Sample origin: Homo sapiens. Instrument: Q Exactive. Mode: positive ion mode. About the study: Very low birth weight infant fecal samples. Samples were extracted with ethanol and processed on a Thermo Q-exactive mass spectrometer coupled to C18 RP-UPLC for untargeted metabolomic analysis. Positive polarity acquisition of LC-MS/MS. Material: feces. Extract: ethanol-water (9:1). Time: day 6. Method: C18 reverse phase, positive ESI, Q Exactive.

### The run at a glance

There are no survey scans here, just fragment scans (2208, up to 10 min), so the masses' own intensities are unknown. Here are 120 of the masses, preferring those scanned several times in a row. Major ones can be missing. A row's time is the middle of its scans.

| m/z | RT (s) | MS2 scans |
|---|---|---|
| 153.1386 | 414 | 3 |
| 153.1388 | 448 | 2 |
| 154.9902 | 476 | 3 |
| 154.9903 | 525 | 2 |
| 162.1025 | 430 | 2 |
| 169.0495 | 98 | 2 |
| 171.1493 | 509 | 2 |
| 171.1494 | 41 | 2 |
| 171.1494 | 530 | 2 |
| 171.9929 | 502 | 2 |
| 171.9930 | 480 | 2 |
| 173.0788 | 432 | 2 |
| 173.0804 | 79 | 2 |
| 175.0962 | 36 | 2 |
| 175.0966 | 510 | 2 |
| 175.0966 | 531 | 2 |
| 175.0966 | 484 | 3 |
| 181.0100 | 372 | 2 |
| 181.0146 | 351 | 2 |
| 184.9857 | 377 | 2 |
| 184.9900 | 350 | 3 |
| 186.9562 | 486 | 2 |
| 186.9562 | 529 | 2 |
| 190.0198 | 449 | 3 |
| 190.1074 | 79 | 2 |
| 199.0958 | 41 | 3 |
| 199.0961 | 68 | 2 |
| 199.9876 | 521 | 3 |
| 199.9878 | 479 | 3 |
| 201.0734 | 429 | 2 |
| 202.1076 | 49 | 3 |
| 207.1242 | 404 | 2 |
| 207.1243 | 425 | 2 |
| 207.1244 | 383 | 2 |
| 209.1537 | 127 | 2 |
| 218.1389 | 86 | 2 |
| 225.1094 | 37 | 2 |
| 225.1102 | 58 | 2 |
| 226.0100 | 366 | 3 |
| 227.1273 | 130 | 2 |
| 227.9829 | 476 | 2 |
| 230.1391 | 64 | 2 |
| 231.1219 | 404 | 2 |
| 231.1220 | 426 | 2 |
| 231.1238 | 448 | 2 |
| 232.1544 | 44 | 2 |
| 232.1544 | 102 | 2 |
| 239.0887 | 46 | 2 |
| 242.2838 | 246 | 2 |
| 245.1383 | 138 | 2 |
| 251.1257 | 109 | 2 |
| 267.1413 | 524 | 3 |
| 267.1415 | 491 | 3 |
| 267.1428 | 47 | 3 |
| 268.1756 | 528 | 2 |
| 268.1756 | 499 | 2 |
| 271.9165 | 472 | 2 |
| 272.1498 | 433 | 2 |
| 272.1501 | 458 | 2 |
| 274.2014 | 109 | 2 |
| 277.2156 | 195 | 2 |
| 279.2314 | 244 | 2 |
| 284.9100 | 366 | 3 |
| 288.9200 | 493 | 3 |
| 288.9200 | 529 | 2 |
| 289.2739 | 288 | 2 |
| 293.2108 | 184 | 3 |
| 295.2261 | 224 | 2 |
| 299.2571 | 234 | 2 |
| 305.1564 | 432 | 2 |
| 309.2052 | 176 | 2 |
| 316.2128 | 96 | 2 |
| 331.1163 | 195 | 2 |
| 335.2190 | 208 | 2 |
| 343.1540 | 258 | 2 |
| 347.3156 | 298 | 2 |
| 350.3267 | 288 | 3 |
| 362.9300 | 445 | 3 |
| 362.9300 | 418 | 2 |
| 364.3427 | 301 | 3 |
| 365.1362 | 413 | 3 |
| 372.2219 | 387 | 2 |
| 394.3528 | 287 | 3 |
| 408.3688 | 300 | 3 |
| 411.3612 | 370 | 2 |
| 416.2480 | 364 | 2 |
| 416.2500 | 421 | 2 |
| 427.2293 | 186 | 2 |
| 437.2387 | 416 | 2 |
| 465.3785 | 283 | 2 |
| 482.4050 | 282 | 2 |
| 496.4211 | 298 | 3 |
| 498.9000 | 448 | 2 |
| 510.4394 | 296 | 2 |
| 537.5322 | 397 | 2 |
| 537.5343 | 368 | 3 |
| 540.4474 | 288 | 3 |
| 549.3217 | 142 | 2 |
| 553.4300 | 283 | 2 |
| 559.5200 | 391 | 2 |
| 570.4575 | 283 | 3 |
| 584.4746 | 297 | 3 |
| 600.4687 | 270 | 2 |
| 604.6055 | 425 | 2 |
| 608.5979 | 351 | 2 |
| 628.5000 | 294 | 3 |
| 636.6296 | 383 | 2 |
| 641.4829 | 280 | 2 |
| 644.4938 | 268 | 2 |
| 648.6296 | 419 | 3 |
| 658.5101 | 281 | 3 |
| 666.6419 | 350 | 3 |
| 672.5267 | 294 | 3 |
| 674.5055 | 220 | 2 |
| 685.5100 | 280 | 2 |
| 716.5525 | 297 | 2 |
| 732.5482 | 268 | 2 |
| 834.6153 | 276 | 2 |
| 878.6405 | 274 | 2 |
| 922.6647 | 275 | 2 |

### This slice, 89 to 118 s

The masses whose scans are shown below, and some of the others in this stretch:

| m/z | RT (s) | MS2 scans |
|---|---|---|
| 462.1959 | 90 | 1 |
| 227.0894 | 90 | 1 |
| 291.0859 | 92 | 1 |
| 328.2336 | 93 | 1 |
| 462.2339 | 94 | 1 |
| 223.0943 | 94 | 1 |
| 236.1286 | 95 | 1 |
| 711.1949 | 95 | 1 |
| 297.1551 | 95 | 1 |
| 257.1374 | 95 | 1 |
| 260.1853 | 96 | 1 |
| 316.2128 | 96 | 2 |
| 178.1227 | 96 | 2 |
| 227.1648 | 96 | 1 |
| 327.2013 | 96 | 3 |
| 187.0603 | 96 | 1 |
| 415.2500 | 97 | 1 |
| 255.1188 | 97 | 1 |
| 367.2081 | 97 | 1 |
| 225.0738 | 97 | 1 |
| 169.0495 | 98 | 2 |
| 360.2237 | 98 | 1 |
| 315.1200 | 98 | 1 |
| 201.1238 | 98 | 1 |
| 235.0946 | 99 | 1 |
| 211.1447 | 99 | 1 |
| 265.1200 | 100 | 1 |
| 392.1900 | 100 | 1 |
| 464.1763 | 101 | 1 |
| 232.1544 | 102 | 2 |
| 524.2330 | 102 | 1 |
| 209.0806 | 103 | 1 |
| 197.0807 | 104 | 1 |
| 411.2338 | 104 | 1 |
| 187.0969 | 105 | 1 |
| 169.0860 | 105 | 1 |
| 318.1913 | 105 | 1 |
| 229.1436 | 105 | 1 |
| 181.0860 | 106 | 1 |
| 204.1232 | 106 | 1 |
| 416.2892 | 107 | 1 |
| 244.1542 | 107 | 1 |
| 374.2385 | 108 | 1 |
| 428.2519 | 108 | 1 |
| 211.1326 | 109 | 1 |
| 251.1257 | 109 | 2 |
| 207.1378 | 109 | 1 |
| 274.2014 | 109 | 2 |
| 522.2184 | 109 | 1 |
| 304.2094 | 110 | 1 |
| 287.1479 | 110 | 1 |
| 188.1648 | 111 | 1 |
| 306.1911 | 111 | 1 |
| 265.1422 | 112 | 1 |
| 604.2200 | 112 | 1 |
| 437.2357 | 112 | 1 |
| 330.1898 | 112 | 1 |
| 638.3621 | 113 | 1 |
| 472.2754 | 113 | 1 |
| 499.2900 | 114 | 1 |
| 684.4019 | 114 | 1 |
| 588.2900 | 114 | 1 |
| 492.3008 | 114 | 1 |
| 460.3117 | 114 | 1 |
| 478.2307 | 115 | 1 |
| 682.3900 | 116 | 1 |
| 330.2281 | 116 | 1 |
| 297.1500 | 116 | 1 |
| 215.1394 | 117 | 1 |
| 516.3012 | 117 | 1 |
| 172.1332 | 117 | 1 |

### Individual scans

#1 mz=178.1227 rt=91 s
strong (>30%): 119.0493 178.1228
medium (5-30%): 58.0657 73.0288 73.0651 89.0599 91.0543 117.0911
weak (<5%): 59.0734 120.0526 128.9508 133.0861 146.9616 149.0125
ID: Ion C11H16NO+, likely [M]+ of C11H16NO; structure open.
Candidates for C11H16NO [M]+, with the chance of each: trimethyl(phenacyl)azanium, C[N+](C)(C)CC(=O)c1ccccc1: 0.51; something else: 0.49
Assigned peaks: 178.1228: C11H16NO+ (precursor); 119.0493: C8H7O+ (C3H9N lost); 91.0543: C7H7+ (C4H9NO lost); 73.0651: C4H9O+; 58.0657: C3H8N+

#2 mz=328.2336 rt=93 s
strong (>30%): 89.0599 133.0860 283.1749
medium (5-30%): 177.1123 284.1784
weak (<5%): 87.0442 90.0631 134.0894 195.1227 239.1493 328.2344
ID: [M+NH4]+ of C14H30O7; best candidate, uncertain: CCOCCOCCOCCOCCOCCOCCO.
Candidates for C14H30O7 [M+NH4]+, with the chance of each: CCOCCOCCOCCOCCOCCOCCO: 0.63; something else: 0.37
Assigned peaks: 328.2344: C14H34NO7+ (precursor); 283.1749: C12H27O7+ (C2H7N lost); 177.1123: C8H17O4+; 89.0599: C4H9O2+

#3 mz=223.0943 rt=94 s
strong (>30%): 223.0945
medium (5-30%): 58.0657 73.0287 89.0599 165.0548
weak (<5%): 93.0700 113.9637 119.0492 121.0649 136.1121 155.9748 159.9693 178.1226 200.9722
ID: Best ion formula, uncertain: C10H16NaO4+.
Assigned peaks: 223.0945: C10H16NaO4+ (precursor); 121.0649: C8H9O+; 119.0492: C8H7O+; 93.0700: C7H9+; 89.0599: C4H9O2+; 73.0287: C3H5O2+

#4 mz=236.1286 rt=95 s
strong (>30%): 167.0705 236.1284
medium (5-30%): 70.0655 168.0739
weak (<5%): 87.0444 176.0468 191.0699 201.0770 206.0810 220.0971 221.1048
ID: Composition C13H18NO3+; not identified further.
Assigned peaks: 236.1284: C13H18NO3+ (precursor); 167.0705: C9H11O3+ (C4H7N lost); 87.0444: C4H7O2+; 70.0655: C4H8N+

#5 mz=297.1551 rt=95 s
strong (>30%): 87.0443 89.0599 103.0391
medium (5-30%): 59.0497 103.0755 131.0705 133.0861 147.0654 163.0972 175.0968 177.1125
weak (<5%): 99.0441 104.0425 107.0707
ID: Reads as magnesium adduct ion (MgC17H23NO2+).

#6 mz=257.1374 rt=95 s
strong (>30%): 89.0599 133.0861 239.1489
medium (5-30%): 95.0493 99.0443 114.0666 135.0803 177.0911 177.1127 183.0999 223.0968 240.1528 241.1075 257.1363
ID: Composition C13H21O5+; not identified further. A better scan would help confirm this.
Assigned peaks: 257.1363: C13H21O5+ (precursor); 241.1075: C12H17O5+ (CH4 lost); 223.0968: C12H15O4+; 177.1127: C8H17O4+ (C5H4O lost); 177.0911: C11H13O2+; 135.0803: C9H11O+; 99.0443: C5H7O2+; 95.0493: C6H7O+; 89.0599: C4H9O2+

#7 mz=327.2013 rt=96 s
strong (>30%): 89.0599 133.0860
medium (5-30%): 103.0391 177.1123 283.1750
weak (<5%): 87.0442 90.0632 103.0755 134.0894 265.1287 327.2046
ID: [M+H]+ of C14H30O8; best candidate, uncertain: heptaethylene glycol, OCCOCCOCCOCCOCCOCCOCCO. Class: Organooxygen compounds.
Candidates for C14H30O8 [M+H]+, with the chance of each: heptaethylene glycol, OCCOCCOCCOCCOCCOCCOCCO: 0.58; something else: 0.42
Assigned peaks: 327.2046: C14H31O8+ (precursor); 283.1750: C12H27O7+ (C2H4O lost); 177.1123: C8H17O4+; 103.0391: C4H7O3+; 89.0599: C4H9O2+; 87.0442: C4H7O2+

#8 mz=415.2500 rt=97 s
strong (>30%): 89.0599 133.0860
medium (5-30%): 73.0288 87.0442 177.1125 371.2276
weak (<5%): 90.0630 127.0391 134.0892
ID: Fragments with one fitting formula: 89.0599 C4H9O2+, 87.0442 C4H7O2+, 73.0288 C3H5O2+. Ranked ion formulas (unconfirmed): C22H39O5S+, score 0.50.

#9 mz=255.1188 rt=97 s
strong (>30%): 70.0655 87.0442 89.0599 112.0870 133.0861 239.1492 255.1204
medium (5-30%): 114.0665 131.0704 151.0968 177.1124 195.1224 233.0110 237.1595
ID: Fragments with one fitting formula: 89.0599 C4H9O2+, 87.0442 C4H7O2+.

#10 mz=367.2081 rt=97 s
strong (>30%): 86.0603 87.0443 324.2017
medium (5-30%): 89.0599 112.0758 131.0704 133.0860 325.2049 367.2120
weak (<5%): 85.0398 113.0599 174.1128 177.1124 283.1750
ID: Neutral losses: HNCO to 324.2017. Fragments with one fitting formula: 89.0599 C4H9O2+, 87.0443 C4H7O2+, 86.0603 C4H8NO+.

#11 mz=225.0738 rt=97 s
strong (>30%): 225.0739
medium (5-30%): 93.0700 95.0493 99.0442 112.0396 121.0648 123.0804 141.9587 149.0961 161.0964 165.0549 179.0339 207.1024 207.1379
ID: Ion C9H14NaO5+, likely [M+Na]+ of C9H14O5; structure open. A better scan would help confirm this.
Assigned peaks: 225.0739: C9H14NaO5+ (precursor); 165.0549: C9H9O3+; 123.0804: C8H11O+; 121.0648: C8H9O+; 99.0442: C5H7O2+; 95.0493: C6H7O+; 93.0700: C7H9+

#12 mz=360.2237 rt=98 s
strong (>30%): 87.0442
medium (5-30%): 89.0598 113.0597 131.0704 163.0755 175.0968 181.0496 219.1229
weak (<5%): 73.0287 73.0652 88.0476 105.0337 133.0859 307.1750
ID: Best ion formula, uncertain: C14H34NO9+.
Assigned peaks: 307.1750: C14H27O7+ (2 H2O + NH3 lost); 181.0496: C9H9O4+; 175.0968: C8H15O4+; 163.0755: C10H11O2+; 131.0704: C6H11O3+; 113.0597: C6H9O2+; 89.0598: C4H9O2+; 87.0442: C4H7O2+

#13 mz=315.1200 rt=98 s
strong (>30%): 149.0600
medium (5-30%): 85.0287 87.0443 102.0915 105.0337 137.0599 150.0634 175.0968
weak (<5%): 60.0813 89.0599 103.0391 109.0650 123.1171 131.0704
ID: Likely Diethylene glycol dibenzoate, O=C(OCCOCCOC(=O)c1ccccc1)c1ccccc1 (C18H18O5, [M+H]+). A better scan would help confirm this.
Candidates for C18H18O5 [M+H]+, with the chance of each: Diethylene glycol dibenzoate, O=C(OCCOCCOC(=O)c1ccccc1)c1ccccc1: 0.71; something else: 0.29
Assigned peaks: 149.0600: C9H9O2+ (*CCOC(=O)c1ccccc1); 137.0599: C8H9O2+ (*COC(=O)c1ccccc1); 105.0337: C7H5O+ benzoyl; 87.0443: C4H7O2+; 85.0287: C4H5O2+

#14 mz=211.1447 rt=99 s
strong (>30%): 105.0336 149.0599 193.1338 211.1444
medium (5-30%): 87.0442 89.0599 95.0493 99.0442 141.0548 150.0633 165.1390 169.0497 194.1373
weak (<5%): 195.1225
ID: Composition C11H19N2O2+; not identified further.
Assigned peaks: 211.1444: C11H19N2O2+ (precursor); 193.1338: C11H17N2O+ (H2O lost); 165.1390: C10H17N2+ (CH2O2 lost); 105.0336: C7H5O+; 99.0442: C5H7O2+; 95.0493: C6H7O+; 87.0442: C4H7O2+

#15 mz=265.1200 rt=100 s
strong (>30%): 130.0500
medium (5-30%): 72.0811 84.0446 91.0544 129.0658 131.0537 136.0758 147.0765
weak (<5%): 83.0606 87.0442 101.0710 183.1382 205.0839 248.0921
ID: Phenylacetylglutamine, C13H16N2O4, [M+H]+, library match (level 2). SMILES NC(=O)CCC(NC(=O)Cc1ccccc1)C(=O)O.
Assigned peaks: 248.0921: C13H14NO4+ (NH3 lost); 147.0765: C5H11N2O3+ (*NC(CCC(N)=O)C(=O)O); 136.0758: C8H10NO+ (*NC(=O)Cc1ccccc1); 130.0500: C5H8NO3+ (*C(CCC(N)=O)C(=O)O); 129.0658: C5H9N2O2+; 101.0710: C4H9N2O+; 91.0544: C7H7+ benzyl/tropylium; 84.0446: C4H6NO+; 83.0606: C4H7N2+

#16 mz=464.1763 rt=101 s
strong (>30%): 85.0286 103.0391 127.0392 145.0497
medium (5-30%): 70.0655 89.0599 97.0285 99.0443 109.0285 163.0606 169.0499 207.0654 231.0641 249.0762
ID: Ion C19H30NO12+, likely [M+NH4]+ of C19H26O12; structure open.
Candidates for C19H26O12 [M+NH4]+, with the chance of each: COc1cc(OC2OC(COC(=O)CC(C)(O)CC(=O)O)C(O)C(O)C2O)ccc1O: 0.14; something else: 0.86
Assigned peaks: 249.0762: C13H13O5+; 231.0641: C13H11O4+; 207.0654: C11H11O4+; 169.0499: C8H9O4+; 163.0606: C6H11O5+; 145.0497: C6H9O4+; 127.0392: C6H7O3+; 109.0285: C6H5O2+; 103.0391: C4H7O3+; 99.0443: C5H7O2+; 97.0285: C5H5O2+; 89.0599: C4H9O2+; 85.0286: C4H5O2+

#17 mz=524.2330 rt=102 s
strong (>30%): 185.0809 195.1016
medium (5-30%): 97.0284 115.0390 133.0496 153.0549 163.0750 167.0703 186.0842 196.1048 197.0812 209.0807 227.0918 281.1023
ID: Ion C22H38NO13+, likely [M+NH4]+ of C22H34O13; structure open.
Assigned peaks: 281.1023: C14H17O6+; 227.0918: C11H15O5+; 209.0807: C11H13O4+; 197.0812: C10H13O4+; 195.1016: C11H15O3+; 185.0809: C9H13O4+; 167.0703: C9H11O3+; 163.0750: C10H11O2+; 153.0549: C8H9O3+; 133.0496: C5H9O4+; 115.0390: C5H7O3+; 97.0284: C5H5O2+

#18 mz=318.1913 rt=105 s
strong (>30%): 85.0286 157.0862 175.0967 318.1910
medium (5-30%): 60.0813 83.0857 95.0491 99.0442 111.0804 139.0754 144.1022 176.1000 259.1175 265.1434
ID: Lipid: CAR 8:1;O2 (C15H27NO6, [M+H]+).
Assigned peaks: 318.1910: C15H28NO6+ (precursor); 265.1434: C15H21O4+ (2 H2O + NH3 lost); 259.1175: C12H19O6+ (C3H9N lost); 175.0967: C8H15O4+; 157.0862: C8H13O3+; 144.1022: C7H14NO2+; 139.0754: C8H11O2+; 111.0804: C7H11O+; 99.0442: C5H7O2+; 95.0491: C6H7O+; 85.0286: C4H5O2+; 83.0857: C6H11+; 60.0813: C3H10N+

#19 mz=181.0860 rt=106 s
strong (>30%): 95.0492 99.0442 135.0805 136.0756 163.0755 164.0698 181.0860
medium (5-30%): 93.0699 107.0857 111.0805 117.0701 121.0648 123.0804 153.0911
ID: Composition C10H13O3+; not identified further. A better scan would help confirm this.
Assigned peaks: 181.0860: C10H13O3+ (precursor); 163.0755: C10H11O2+ (H2O lost); 153.0911: C9H13O2+ (CO lost); 135.0805: C9H11O+ (CH2O2 lost); 123.0804: C8H11O+ (C2H2O2 lost); 121.0648: C8H9O+ (C2H4O2 lost); 117.0701: C9H9+ (CH2O2 + H2O lost); 111.0805: C7H11O+ (C3H2O2 lost); 107.0857: C8H11+ (C2H2O3 lost); 99.0442: C5H7O2+ (C5H6O lost); 95.0492: C6H7O+ (C4H6O2 lost); 93.0699: C7H9+ (C3H4O3 lost)

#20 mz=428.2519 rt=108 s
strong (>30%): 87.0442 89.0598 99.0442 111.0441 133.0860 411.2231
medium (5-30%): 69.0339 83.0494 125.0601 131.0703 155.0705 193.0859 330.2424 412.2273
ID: Ion C18H38NO10+, likely [M+NH4]+ of C18H34O10; structure open.
Candidates for C18H34O10 [M+NH4]+, with the chance of each: OCCOCCOCCOC1COC2C(OCCOCCOCCO)COC12 (in silico): 0.15; something else: 0.85
Assigned peaks: 411.2231: C18H35O10+ (NH3 lost); 193.0859: C11H13O3+; 155.0705: C8H11O3+; 131.0703: C6H11O3+; 125.0601: C7H9O2+; 111.0441: C6H7O2+; 99.0442: C5H7O2+; 89.0598: C4H9O2+; 87.0442: C4H7O2+; 83.0494: C5H7O+; 69.0339: C4H5O+

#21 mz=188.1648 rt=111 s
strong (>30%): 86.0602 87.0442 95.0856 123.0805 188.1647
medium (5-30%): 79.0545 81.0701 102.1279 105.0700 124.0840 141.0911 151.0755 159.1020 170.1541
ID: Ion C10H22NO2+, likely [M+H]+ of C10H21NO2; structure open. Class: Carboxylic acids and derivatives.
Candidates for C10H21NO2 [M+H]+, with the chance of each: 4-(hexylamino)butanoic acid, CCCCCCNCCCC(=O)O: 0.36; 4-(3-methylpentan-2-ylamino)butanoic acid, CCC(C)C(C)NCCCC(=O)O: 0.14; something else: 0.50
Assigned peaks: 188.1647: C10H22NO2+ (precursor); 170.1541: C10H20NO+ (H2O lost); 102.1279: C6H16N+ (C4H6O2 lost); 95.0856: C7H11+; 87.0442: C4H7O2+; 86.0602: C4H8NO+; 81.0701: C6H9+; 79.0545: C6H7+

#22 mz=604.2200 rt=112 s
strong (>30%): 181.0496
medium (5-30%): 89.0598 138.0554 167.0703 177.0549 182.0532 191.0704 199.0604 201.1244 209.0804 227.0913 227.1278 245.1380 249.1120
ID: [M+NH4]+ of C26H34O15; a weak lead is COc1cc(C(=O)OCC2OC(OC(CO)C(O)c3cc(OC)c(O)c(OC)c3)C(O)C(O)C2O)cc(OC)c1O or something close to it.
Candidates for C26H34O15 [M+NH4]+, with the chance of each: COc1cc(C(=O)OCC2OC(OC(CO)C(O)c3cc(OC)c(O)c(OC)c3)C(O)C(O)C2O)cc(OC)c1O: 0.34; COc1cc(C(=O)OCC2OC(Oc3c(OC)cc(C(O)C(O)CO)cc3OC)C(O)C(O)C2O)cc(OC)c1O (in silico): 0.04; something else: 0.62
Assigned peaks: 249.1120: C14H17O4+; 245.1380: C12H21O5+; 227.1278: C12H19O4+; 227.0913: C11H15O5+; 209.0804: C11H13O4+; 199.0604: C9H11O5+; 191.0704: C11H11O3+; 181.0496: C9H9O4+; 177.0549: C10H9O3+; 167.0703: C9H11O3+; 89.0598: C4H9O2+

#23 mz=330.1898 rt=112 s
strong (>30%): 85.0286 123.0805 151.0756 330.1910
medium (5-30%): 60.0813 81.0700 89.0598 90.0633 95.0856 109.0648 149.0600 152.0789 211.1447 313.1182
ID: [M+H]+ of CAR 9:2;O2, C16H27NO6 (rule-based lipid annotation). The places of the oxygens and of any double bond are not determined.
Assigned peaks: 330.1910: C16H28NO6+ (precursor); 151.0756: C9H11O2+; 149.0600: C9H9O2+; 123.0805: C8H11O+; 109.0648: C7H9O+; 95.0856: C7H11+; 89.0598: C4H9O2+; 85.0286: C4H5O2+; 81.0700: C6H9+; 60.0813: C3H10N+

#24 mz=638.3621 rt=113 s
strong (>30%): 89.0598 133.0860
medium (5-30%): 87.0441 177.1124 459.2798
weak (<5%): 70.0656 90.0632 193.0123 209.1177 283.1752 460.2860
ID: Ion C26H56NO16+, likely [M+NH4]+ of C26H52O16; structure open. Class: Organooxygen compounds.
Candidates for C26H52O16 [M+NH4]+, with the chance of each: OCCOCCOCCOCCOCCOCCOCCOCCOCCOCCOC1OC(CO)C(O)C(O)C1O (in silico): 0.18; OCCOCCOCCOCCOCCOCCOCCOCCOCCOCCOCC1OC(O)C(O)C(O)C1O: 0.04; something else: 0.78
Assigned peaks: 459.2798: C20H43O11+; 177.1124: C8H17O4+; 89.0598: C4H9O2+; 87.0441: C4H7O2+

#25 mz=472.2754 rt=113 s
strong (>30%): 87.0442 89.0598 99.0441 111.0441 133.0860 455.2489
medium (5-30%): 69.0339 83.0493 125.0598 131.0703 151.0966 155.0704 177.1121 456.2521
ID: Ion C20H42NO11+, likely [M+NH4]+ of C20H38O11; structure open.
Candidates for C20H38O11 [M+NH4]+, with the chance of each: OCCOCCOCCOCCOC1COC2C(OCCOCCOCCO)COC12 (in silico): 0.12; OCCOCCOCCOCCOC=COC=COCCOCCOCCOCCO (in silico): 0.03; something else: 0.85
Assigned peaks: 455.2489: C20H39O11+ (NH3 lost); 177.1121: C8H17O4+; 155.0704: C8H11O3+; 151.0966: C6H15O4+; 131.0703: C6H11O3+; 125.0598: C7H9O2+; 111.0441: C6H7O2+; 99.0441: C5H7O2+; 89.0598: C4H9O2+; 87.0442: C4H7O2+; 83.0493: C5H7O+; 69.0339: C4H5O+

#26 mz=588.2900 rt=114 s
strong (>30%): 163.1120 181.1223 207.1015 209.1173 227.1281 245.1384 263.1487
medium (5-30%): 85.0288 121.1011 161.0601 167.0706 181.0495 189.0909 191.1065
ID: Composition C24H46NO15+; not identified further.
Assigned peaks: 263.1487: C12H23O6+; 245.1384: C12H21O5+; 227.1281: C12H19O4+; 209.1173: C12H17O3+; 207.1015: C12H15O3+; 191.1065: C12H15O2+; 189.0909: C12H13O2+; 181.1223: C11H17O2+; 181.0495: C9H9O4+; 167.0706: C9H11O3+; 163.1120: C11H15O+; 161.0601: C10H9O2+; 121.1011: C9H13+; 85.0288: C4H5O2+

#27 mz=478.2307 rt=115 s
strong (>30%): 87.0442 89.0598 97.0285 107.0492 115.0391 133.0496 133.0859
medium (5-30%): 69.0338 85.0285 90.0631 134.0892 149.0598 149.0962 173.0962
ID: [M+NH4]+ of C21H32O11; a weak lead is CC(CCc1ccc(O)cc1)OC1OC(COC2OCC(O)(CO)C2O)C(O)C(O)C1O or something close to it.
Assigned peaks: 173.0962: C12H13O+; 149.0962: C10H13O+; 149.0598: C9H9O2+; 133.0496: C5H9O4+; 115.0391: C5H7O3+; 107.0492: C7H7O+; 97.0285: C5H5O2+; 89.0598: C4H9O2+; 87.0442: C4H7O2+; 85.0285: C4H5O2+; 69.0338: C4H5O+

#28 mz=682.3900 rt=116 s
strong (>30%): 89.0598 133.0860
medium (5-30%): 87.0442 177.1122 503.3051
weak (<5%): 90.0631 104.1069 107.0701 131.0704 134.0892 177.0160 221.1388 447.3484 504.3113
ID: Ion C28H60NO17+, likely [M+NH4]+ of C28H56O17; structure open.
Candidates for C28H56O17 [M+NH4]+, with the chance of each: OCCOCCOCCOCCOCCOCCOCCOCCOCCOCCOCCOC1OC(CO)C(O)C(O)C1O (in silico): 0.16; something else: 0.84
Assigned peaks: 503.3051: C22H47O12+; 177.1122: C8H17O4+; 89.0598: C4H9O2+; 87.0442: C4H7O2+

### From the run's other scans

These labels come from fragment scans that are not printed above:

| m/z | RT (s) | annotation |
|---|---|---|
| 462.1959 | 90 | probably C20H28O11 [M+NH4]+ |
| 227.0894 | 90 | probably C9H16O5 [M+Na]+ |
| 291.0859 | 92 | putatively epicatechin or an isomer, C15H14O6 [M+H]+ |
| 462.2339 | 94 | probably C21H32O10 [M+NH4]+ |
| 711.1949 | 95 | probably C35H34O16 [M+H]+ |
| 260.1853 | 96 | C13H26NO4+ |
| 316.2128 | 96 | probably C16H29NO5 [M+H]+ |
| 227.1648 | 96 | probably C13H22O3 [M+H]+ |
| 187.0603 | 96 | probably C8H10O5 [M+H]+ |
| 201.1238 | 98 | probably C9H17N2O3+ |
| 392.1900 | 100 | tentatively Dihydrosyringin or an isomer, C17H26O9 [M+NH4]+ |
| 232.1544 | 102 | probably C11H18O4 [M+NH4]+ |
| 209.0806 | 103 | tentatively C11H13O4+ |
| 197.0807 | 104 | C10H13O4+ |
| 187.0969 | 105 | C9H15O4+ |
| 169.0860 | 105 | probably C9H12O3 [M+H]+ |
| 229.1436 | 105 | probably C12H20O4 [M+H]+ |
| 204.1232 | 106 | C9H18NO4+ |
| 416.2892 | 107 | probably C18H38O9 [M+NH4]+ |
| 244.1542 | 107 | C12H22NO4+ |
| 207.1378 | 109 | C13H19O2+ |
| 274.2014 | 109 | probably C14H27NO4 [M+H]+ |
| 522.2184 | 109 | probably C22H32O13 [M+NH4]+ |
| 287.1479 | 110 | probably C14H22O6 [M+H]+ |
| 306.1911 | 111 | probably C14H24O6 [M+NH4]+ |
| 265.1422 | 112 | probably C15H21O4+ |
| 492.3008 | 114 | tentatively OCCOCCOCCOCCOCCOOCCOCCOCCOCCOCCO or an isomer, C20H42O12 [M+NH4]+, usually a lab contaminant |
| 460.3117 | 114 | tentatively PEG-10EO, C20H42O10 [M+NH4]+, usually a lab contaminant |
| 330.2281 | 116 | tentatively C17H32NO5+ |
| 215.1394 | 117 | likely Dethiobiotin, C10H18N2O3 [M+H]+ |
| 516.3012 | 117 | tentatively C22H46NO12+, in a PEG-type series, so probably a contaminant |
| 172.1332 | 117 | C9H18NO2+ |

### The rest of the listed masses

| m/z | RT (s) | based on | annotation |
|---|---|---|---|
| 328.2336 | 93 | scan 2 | tentatively CCOCCOCCOCCOCCOCCOCCO, C14H30O7 [M+NH4]+, usually a lab contaminant |
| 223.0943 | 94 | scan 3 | tentatively C10H16NaO4+ |
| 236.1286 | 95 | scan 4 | C13H18NO3+ |
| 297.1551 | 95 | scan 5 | probably a magnesium adduct ion |
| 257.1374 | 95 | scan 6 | probably C13H21O5+ |
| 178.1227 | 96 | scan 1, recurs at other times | probably C11H16NO [M]+ (perhaps background, or a peak's tail) |
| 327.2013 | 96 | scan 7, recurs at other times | tentatively heptaethylene glycol, C14H30O8 [M+H]+, usually a lab contaminant (perhaps background, or a peak's tail) |
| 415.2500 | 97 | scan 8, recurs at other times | unknown (perhaps background, or a peak's tail) |
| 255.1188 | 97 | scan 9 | unknown |
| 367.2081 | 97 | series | likely a PEG-type polymer or detergent, in a series with steps of C2H4O |
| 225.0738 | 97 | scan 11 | probably C9H14O5 [M+Na]+ |
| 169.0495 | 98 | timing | probably [M+H-H2O]+ of the molecule that gives 187.0603 (C8H10O5) |
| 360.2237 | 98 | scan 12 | tentatively C14H34NO9+ |
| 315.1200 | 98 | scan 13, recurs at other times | likely Diethylene glycol dibenzoate, C18H18O5 [M+H]+, usually a lab contaminant (perhaps background, or a peak's tail) |
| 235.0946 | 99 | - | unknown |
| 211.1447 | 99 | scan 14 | C11H19N2O2+ |
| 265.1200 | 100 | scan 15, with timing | putatively Phenylacetylglutamine, C13H16N2O4 [M+H]+, though it may just be [M+K]+ of the molecule that gives 227.1648 (C13H22O3) |
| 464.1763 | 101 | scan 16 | probably C19H26O12 [M+NH4]+ |
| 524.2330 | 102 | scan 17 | probably C22H34O13 [M+NH4]+ |
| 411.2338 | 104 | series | likely a PEG-type polymer or detergent, in a series with steps of C2H4O |
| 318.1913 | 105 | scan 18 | CAR 8:1;O2, C15H27NO6 [M+H]+ |
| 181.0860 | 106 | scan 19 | probably C10H13O3+ |
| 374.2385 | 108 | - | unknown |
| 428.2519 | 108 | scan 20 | probably C18H34O10 [M+NH4]+, in a PEG-type series, so probably a contaminant |
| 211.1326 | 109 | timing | probably [M+H-H2O]+ of the molecule that gives 229.1436 (C12H20O4) |
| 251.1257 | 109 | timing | probably [M+Na]+ of the molecule that gives 229.1436 (C12H20O4) |
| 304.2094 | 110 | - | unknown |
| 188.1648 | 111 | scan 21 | probably C10H21NO2 [M+H]+ |
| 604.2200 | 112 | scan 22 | tentatively COc1cc(C(=O)OCC2OC(OC(CO)C(O)c3cc(OC)c(O)c(OC)c3)C(O)C(O)C2O)cc(OC)c1O or an isomer, C26H34O15 [M+NH4]+ |
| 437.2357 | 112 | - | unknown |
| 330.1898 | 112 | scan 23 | CAR 9:2;O2, C16H27NO6 [M+H]+ |
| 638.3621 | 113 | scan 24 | probably C26H52O16 [M+NH4]+ |
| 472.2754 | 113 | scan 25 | probably C20H38O11 [M+NH4]+, in a PEG-type series, so probably a contaminant |
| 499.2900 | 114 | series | likely a PEG-type polymer or detergent, in a series with steps of C2H4O |
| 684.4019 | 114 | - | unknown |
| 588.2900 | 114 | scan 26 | C24H46NO15+ |
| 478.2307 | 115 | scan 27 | tentatively CC(CCc1ccc(O)cc1)OC1OC(COC2OCC(O)(CO)C2O)C(O)C(O)C1O or an isomer, C21H32O11 [M+NH4]+ |
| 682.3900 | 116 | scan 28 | probably C28H56O17 [M+NH4]+ |
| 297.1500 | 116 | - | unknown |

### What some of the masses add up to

- At 96 s, 2 masses probably come from one molecule, C8H10O5: 187.0603 [M+H]+ and 169.0495 [M+H-H2O]+.
- At 105 s, 3 masses probably come from one molecule, C12H20O4: 229.1436 [M+H]+, 251.1257 [M+Na]+ and 211.1326 [M+H-H2O]+.